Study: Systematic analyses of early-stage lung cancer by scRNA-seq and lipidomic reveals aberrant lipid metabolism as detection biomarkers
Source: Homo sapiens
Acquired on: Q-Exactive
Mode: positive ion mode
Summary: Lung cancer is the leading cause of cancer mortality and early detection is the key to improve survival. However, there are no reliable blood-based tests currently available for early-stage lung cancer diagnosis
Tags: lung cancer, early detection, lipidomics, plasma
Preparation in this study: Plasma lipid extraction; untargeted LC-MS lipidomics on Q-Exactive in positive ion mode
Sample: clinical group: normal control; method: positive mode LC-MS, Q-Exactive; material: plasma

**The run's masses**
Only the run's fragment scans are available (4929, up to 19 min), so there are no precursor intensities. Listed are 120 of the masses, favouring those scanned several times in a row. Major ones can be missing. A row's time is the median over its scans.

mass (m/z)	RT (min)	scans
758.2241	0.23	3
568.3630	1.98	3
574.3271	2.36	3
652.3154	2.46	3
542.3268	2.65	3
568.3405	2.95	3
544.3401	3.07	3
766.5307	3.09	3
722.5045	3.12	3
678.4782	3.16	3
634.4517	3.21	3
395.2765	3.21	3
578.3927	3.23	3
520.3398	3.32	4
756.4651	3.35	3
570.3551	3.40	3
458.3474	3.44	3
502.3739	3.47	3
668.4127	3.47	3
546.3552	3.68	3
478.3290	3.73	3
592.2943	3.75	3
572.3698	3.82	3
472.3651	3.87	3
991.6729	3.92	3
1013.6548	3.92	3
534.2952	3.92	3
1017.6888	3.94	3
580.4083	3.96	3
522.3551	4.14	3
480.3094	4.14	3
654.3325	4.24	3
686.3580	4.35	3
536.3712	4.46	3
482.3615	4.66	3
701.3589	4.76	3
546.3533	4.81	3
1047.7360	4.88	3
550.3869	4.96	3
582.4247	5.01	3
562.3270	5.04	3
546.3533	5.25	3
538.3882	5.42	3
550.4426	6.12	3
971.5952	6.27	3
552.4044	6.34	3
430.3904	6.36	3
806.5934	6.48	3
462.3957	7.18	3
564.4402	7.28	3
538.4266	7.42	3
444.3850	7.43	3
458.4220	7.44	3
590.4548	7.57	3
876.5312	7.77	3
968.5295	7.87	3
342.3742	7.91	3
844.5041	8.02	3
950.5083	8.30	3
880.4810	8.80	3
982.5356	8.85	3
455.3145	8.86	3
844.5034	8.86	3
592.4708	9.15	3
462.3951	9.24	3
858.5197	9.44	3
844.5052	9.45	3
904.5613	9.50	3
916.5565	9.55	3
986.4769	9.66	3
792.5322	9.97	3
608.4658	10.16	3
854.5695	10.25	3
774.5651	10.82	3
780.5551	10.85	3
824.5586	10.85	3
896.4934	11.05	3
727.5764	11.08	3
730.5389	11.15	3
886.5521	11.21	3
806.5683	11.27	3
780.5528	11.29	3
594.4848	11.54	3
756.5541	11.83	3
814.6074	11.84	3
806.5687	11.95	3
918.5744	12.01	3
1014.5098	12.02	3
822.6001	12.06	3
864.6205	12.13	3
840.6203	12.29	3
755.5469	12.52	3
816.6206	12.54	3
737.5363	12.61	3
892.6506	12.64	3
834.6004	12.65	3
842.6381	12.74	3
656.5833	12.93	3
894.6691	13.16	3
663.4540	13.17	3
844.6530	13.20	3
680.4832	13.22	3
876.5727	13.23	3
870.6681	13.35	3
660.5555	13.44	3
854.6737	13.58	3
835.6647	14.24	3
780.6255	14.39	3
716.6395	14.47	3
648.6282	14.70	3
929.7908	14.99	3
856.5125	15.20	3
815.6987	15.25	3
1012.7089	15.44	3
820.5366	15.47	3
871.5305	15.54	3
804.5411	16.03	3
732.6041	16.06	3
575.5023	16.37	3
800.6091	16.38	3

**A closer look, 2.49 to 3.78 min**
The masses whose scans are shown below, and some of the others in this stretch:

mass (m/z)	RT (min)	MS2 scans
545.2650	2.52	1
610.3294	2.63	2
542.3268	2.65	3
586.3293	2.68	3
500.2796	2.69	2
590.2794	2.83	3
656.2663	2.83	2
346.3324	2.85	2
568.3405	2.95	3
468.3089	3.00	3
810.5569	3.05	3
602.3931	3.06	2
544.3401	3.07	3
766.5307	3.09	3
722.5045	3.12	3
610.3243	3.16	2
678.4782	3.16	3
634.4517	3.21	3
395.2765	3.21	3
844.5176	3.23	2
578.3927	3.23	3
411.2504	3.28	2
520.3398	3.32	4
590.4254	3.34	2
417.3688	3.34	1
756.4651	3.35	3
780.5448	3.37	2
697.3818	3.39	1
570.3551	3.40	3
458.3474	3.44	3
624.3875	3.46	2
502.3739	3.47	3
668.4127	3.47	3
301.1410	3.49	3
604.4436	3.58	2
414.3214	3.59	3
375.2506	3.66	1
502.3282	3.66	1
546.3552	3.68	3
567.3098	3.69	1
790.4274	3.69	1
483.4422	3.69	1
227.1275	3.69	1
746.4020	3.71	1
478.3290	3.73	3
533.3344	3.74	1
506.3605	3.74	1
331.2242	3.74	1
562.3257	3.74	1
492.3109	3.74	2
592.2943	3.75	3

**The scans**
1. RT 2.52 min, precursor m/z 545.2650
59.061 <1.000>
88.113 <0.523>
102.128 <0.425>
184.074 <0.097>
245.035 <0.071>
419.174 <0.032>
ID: Small ions: 102.128 C6H16N+, 88.113 C5H14N+, 59.061 C2H7N2+. Formula: undetermined. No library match.

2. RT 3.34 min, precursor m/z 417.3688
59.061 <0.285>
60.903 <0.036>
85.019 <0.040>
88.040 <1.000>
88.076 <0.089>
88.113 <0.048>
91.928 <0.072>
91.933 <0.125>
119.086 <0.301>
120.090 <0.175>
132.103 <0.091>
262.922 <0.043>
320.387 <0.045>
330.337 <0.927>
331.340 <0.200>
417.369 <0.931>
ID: Ranked ion formulas (unconfirmed): C23H49N2O4+, score 0.67. If C23H49N2O4+: assigned product ions: 330.337 C20H44NO2+, 132.103 C6H14NO2+, 119.086 C9H11+, 88.113 C5H14N+, 88.076 C4H10NO+, 88.040 C3H6NO2+, 59.061 C2H7N2+. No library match.

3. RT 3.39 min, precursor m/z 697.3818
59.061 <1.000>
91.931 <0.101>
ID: Small ions: 59.061 C2H7N2+. Ranked ion formulas (unconfirmed): C32H53N6O11+, score 0.22. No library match.

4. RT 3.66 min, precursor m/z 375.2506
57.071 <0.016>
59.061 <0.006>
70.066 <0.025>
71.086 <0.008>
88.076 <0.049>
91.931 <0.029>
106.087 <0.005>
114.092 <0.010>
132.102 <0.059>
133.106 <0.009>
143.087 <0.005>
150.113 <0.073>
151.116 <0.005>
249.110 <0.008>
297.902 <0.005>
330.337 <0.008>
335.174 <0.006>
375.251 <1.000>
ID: Small ions: 150.113 C6H16NO3+, 143.087 C11H11+, 106.087 C4H12NO2+, 88.076 C4H10NO+, 71.086 C5H11+, 70.066 C4H8N+, 59.061 C2H7N2+, 57.071 C4H9+. Ranked ion formulas (unconfirmed): C18H35N2O6+, score 0.17. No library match.

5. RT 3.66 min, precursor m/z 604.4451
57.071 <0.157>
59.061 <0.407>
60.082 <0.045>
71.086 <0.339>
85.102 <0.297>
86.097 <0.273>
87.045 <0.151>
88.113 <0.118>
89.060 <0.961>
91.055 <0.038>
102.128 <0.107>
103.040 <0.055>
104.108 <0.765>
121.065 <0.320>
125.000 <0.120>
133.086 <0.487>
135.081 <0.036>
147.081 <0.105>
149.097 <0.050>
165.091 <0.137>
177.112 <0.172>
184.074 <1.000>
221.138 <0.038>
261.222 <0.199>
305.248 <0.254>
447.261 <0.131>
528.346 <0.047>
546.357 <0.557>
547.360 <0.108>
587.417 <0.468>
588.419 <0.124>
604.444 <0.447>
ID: Small ions: 104.108 C5H14NO+, 103.040 C4H7O3+, 102.128 C6H16N+, 89.060 C4H9O2+, 88.113 C5H14N+, 87.045 C4H7O2+, 86.097 C5H12N+, 85.102 C6H13+, 71.086 C5H11+, 59.061 C2H7N2+, 57.071 C4H9+. Formula: undetermined. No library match.

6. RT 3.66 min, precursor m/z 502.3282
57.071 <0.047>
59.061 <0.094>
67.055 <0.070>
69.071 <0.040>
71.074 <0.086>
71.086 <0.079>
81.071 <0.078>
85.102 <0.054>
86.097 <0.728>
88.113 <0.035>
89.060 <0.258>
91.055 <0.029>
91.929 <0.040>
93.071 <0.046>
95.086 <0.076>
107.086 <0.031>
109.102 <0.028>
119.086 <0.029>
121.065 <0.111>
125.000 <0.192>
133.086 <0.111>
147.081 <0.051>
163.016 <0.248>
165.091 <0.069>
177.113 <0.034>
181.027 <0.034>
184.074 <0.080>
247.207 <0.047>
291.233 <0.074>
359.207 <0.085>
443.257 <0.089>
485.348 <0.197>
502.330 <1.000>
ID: Best ion formula, uncertain: C26H49NO6P+. Confidence 0.72.
Fragment ions:
- m/z 502.330 precursor
- m/z 443.257 C23H40O6P+ (C3H9N lost)
- m/z 291.233 C19H31O2+
- m/z 247.207 C17H27O+
- m/z 181.027 C5H10O5P+
- m/z 165.091 C10H13O2+
- m/z 163.016 C5H8O4P+
- m/z 147.081 C10H11O+
- m/z 125.000 C2H6O4P+
- m/z 121.065 C8H9O+
- m/z 107.086 C8H11+
- m/z 95.086 C7H11+
- m/z 93.071 C7H9+
- m/z 88.113 C5H14N+
- m/z 86.097 C5H12N+
- m/z 85.102 C6H13+
- m/z 81.071 C6H9+
- m/z 71.086 C5H11+
- m/z 69.071 C5H9+
- m/z 67.055 C5H7+
- m/z 57.071 C4H9+

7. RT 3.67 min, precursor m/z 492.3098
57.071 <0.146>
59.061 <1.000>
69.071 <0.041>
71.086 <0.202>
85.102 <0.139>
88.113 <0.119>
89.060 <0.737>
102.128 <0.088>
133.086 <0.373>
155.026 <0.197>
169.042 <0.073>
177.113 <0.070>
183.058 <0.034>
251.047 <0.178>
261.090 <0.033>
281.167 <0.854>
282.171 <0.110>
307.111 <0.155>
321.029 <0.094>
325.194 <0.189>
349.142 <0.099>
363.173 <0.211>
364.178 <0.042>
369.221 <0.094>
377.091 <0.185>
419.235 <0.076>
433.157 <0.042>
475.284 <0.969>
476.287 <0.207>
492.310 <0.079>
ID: Best ion formula, uncertain: C25H47ClNO6+. Confidence 0.69.
Fragment ions:
- m/z 492.310 precursor
- m/z 475.284 C25H44ClO6+ (NH3 lost)
- m/z 349.142 C16H26ClO6+
- m/z 251.047 C13H12ClO3+
- m/z 169.042 C9H10ClO+
- m/z 155.026 C8H8ClO+
- m/z 85.102 C6H13+
- m/z 71.086 C5H11+
- m/z 69.071 C5H9+
- m/z 57.071 C4H9+
Chance of each structure for C25H43ClO6 [M+NH4]+:
- 0.07 CCCCCCCCCc1ccc(OCCOCCOCCOCCOCCO)c(Cl)c1 (in silico)
- 0.05 CCCCCCC(C)(C)c1ccc(OCCOCCOCCOCCOCCO)c(Cl)c1 (in silico)
- 0.88 something else

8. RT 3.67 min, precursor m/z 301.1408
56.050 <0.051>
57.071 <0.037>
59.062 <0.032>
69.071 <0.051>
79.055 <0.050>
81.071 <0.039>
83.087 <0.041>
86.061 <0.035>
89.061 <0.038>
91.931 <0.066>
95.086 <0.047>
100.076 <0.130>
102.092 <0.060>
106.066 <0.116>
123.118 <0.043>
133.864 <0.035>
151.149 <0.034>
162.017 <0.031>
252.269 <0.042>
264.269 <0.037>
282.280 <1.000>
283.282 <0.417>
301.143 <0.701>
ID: Small ions: 106.066 C7H8N+, 69.071 C5H9+, 56.050 C3H6N+. Formula: undetermined. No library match.

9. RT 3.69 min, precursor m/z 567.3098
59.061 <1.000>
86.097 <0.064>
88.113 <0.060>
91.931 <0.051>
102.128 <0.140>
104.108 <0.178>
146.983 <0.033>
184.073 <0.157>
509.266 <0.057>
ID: Small ions: 104.108 C5H14NO+, 102.128 C6H16N+, 88.113 C5H14N+, 86.097 C5H12N+, 59.061 C2H7N2+. Formula: undetermined. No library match.

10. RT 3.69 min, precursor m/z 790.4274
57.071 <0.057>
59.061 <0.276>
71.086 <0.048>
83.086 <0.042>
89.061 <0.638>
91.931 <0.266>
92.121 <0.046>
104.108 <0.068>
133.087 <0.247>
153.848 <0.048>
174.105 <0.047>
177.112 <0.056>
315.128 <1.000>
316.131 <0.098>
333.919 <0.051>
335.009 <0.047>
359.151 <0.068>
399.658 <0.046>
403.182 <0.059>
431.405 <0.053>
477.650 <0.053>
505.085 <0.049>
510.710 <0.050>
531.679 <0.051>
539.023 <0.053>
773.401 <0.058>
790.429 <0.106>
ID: Small ions: 104.108 C5H14NO+, 89.061 C4H9O2+, 59.061 C2H7N2+, 57.071 C4H9+. Formula: undetermined. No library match.

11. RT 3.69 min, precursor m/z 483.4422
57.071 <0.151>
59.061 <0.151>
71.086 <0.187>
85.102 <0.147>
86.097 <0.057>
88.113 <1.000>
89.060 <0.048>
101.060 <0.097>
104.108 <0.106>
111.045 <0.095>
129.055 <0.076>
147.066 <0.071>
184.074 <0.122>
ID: Ion formula C30H59O4+; adduct and structure open. A better scan would help confirm this. Much of the strong signal is not assigned to this ion.

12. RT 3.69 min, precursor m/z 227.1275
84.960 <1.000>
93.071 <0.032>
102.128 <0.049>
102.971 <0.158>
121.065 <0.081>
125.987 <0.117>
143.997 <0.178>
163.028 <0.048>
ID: Best ion formula, uncertain: C12H19O4+. Possibly formed in the source. Much of the strong signal is not assigned to this ion.

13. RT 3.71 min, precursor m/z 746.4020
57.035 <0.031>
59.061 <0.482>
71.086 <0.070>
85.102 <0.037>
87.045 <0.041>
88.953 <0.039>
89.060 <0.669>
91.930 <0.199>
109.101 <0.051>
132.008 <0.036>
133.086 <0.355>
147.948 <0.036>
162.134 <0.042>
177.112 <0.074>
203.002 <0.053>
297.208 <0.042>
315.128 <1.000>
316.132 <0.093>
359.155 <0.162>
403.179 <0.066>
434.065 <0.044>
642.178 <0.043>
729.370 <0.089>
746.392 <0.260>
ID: Small ions: 89.060 C4H9O2+, 71.086 C5H11+, 59.061 C2H7N2+. Formula: undetermined. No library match.

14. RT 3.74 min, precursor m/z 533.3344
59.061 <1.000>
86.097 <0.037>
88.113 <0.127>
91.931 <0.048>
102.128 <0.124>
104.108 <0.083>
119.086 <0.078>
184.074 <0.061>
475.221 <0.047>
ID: Best ion formula, uncertain: C23H45N6O8+. The call may need more than this one scan. Confidence 0.58.
Fragment ions:
- m/z 119.086 C9H11+
- m/z 104.108 C5H14NO+
- m/z 102.128 C6H16N+
- m/z 88.113 C5H14N+
- m/z 59.061 C2H7N2+

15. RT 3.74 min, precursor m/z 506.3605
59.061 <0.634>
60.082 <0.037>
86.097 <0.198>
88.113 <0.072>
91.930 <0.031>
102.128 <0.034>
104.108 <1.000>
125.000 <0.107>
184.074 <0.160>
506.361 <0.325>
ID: Probably LPC O-18:2, C26H52NO6P, as [M+H]+. Confidence 0.74.
Fragment ions:
- m/z 506.361 precursor
- m/z 125.000 C2H6O4P+
- m/z 104.108 C5H14NO+
- m/z 88.113 C5H14N+
- m/z 86.097 C5H12N+

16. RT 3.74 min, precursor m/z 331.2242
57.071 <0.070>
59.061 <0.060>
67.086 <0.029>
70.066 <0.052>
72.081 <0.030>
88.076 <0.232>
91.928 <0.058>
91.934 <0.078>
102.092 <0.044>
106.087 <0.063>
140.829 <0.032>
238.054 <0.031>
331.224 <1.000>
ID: Small ions: 106.087 C4H12NO2+, 88.076 C4H10NO+, 72.081 C4H10N+, 70.066 C4H8N+, 59.061 C2H7N2+, 57.071 C4H9+. Formula: undetermined. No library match.

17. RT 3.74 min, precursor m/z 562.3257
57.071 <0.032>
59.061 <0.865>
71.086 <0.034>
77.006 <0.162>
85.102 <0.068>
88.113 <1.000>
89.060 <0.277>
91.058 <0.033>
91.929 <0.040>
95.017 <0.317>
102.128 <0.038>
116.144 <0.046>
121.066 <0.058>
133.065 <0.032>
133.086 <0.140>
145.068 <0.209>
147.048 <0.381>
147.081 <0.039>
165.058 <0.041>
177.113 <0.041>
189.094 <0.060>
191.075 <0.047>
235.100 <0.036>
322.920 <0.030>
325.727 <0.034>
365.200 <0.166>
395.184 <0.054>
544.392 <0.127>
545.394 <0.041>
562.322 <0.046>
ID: Small ions: 89.060 C4H9O2+, 88.113 C5H14N+, 85.102 C6H13+, 59.061 C2H7N2+. Formula: undetermined. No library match.

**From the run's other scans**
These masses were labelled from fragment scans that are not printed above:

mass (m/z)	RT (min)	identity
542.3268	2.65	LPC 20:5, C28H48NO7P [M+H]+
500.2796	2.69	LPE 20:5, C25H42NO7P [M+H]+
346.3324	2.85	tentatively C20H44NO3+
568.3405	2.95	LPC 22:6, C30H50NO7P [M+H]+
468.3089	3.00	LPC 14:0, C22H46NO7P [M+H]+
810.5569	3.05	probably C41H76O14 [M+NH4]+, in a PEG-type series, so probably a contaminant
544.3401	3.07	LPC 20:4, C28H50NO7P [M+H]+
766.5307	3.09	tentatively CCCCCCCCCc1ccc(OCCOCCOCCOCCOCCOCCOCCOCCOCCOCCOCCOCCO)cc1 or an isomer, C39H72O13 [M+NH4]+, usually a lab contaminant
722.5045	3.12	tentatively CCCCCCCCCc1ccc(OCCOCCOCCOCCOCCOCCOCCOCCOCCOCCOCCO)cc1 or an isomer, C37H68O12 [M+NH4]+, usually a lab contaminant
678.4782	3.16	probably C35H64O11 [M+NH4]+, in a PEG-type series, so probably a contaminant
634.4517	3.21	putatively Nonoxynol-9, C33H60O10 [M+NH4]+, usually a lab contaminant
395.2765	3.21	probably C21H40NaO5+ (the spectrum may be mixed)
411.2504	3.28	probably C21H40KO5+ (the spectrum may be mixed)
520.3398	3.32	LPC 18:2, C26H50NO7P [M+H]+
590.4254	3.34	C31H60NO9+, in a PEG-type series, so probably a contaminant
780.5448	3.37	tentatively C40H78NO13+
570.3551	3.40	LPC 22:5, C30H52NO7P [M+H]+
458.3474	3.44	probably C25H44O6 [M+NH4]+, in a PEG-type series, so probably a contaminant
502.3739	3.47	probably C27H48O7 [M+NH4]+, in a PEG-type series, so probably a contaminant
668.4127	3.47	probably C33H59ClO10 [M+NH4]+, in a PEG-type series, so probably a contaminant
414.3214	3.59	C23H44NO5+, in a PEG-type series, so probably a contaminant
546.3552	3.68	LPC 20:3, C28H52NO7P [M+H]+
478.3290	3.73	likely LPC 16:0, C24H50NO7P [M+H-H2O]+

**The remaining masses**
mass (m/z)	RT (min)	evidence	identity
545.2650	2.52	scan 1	unknown
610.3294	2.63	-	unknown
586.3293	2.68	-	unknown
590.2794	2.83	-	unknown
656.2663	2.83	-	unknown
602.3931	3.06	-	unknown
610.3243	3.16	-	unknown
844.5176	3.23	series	probably a PEG-type polymer or detergent, in a series with steps of C2H4O
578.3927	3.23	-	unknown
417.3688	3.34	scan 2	unknown
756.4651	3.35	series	probably a PEG-type polymer or detergent, in a series with steps of C2H4O
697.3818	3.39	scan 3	unknown
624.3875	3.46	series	probably a PEG-type polymer or detergent, in a series with steps of C2H4O
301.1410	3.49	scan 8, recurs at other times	unknown (perhaps background, or a peak's tail)
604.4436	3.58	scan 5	unknown
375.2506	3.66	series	probably a PEG-type polymer or detergent, in a series with steps of C2H4O
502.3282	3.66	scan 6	tentatively C26H49NO6P+
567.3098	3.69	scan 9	unknown
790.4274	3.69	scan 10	unknown
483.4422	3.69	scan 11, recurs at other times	probably C30H59O4+ (the spectrum may be mixed) (perhaps background, or a peak's tail)
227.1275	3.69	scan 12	tentatively C12H19O4+ (the spectrum may be mixed)
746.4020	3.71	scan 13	unknown
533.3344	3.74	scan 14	tentatively C23H45N6O8+
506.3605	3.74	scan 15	likely LPC O-18:2, C26H52NO6P [M+H]+
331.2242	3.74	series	probably a PEG-type polymer or detergent, in a series with steps of C2H4O
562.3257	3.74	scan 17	unknown
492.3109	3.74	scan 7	tentatively C25H47ClNO6+, in a PEG-type series, so probably a contaminant
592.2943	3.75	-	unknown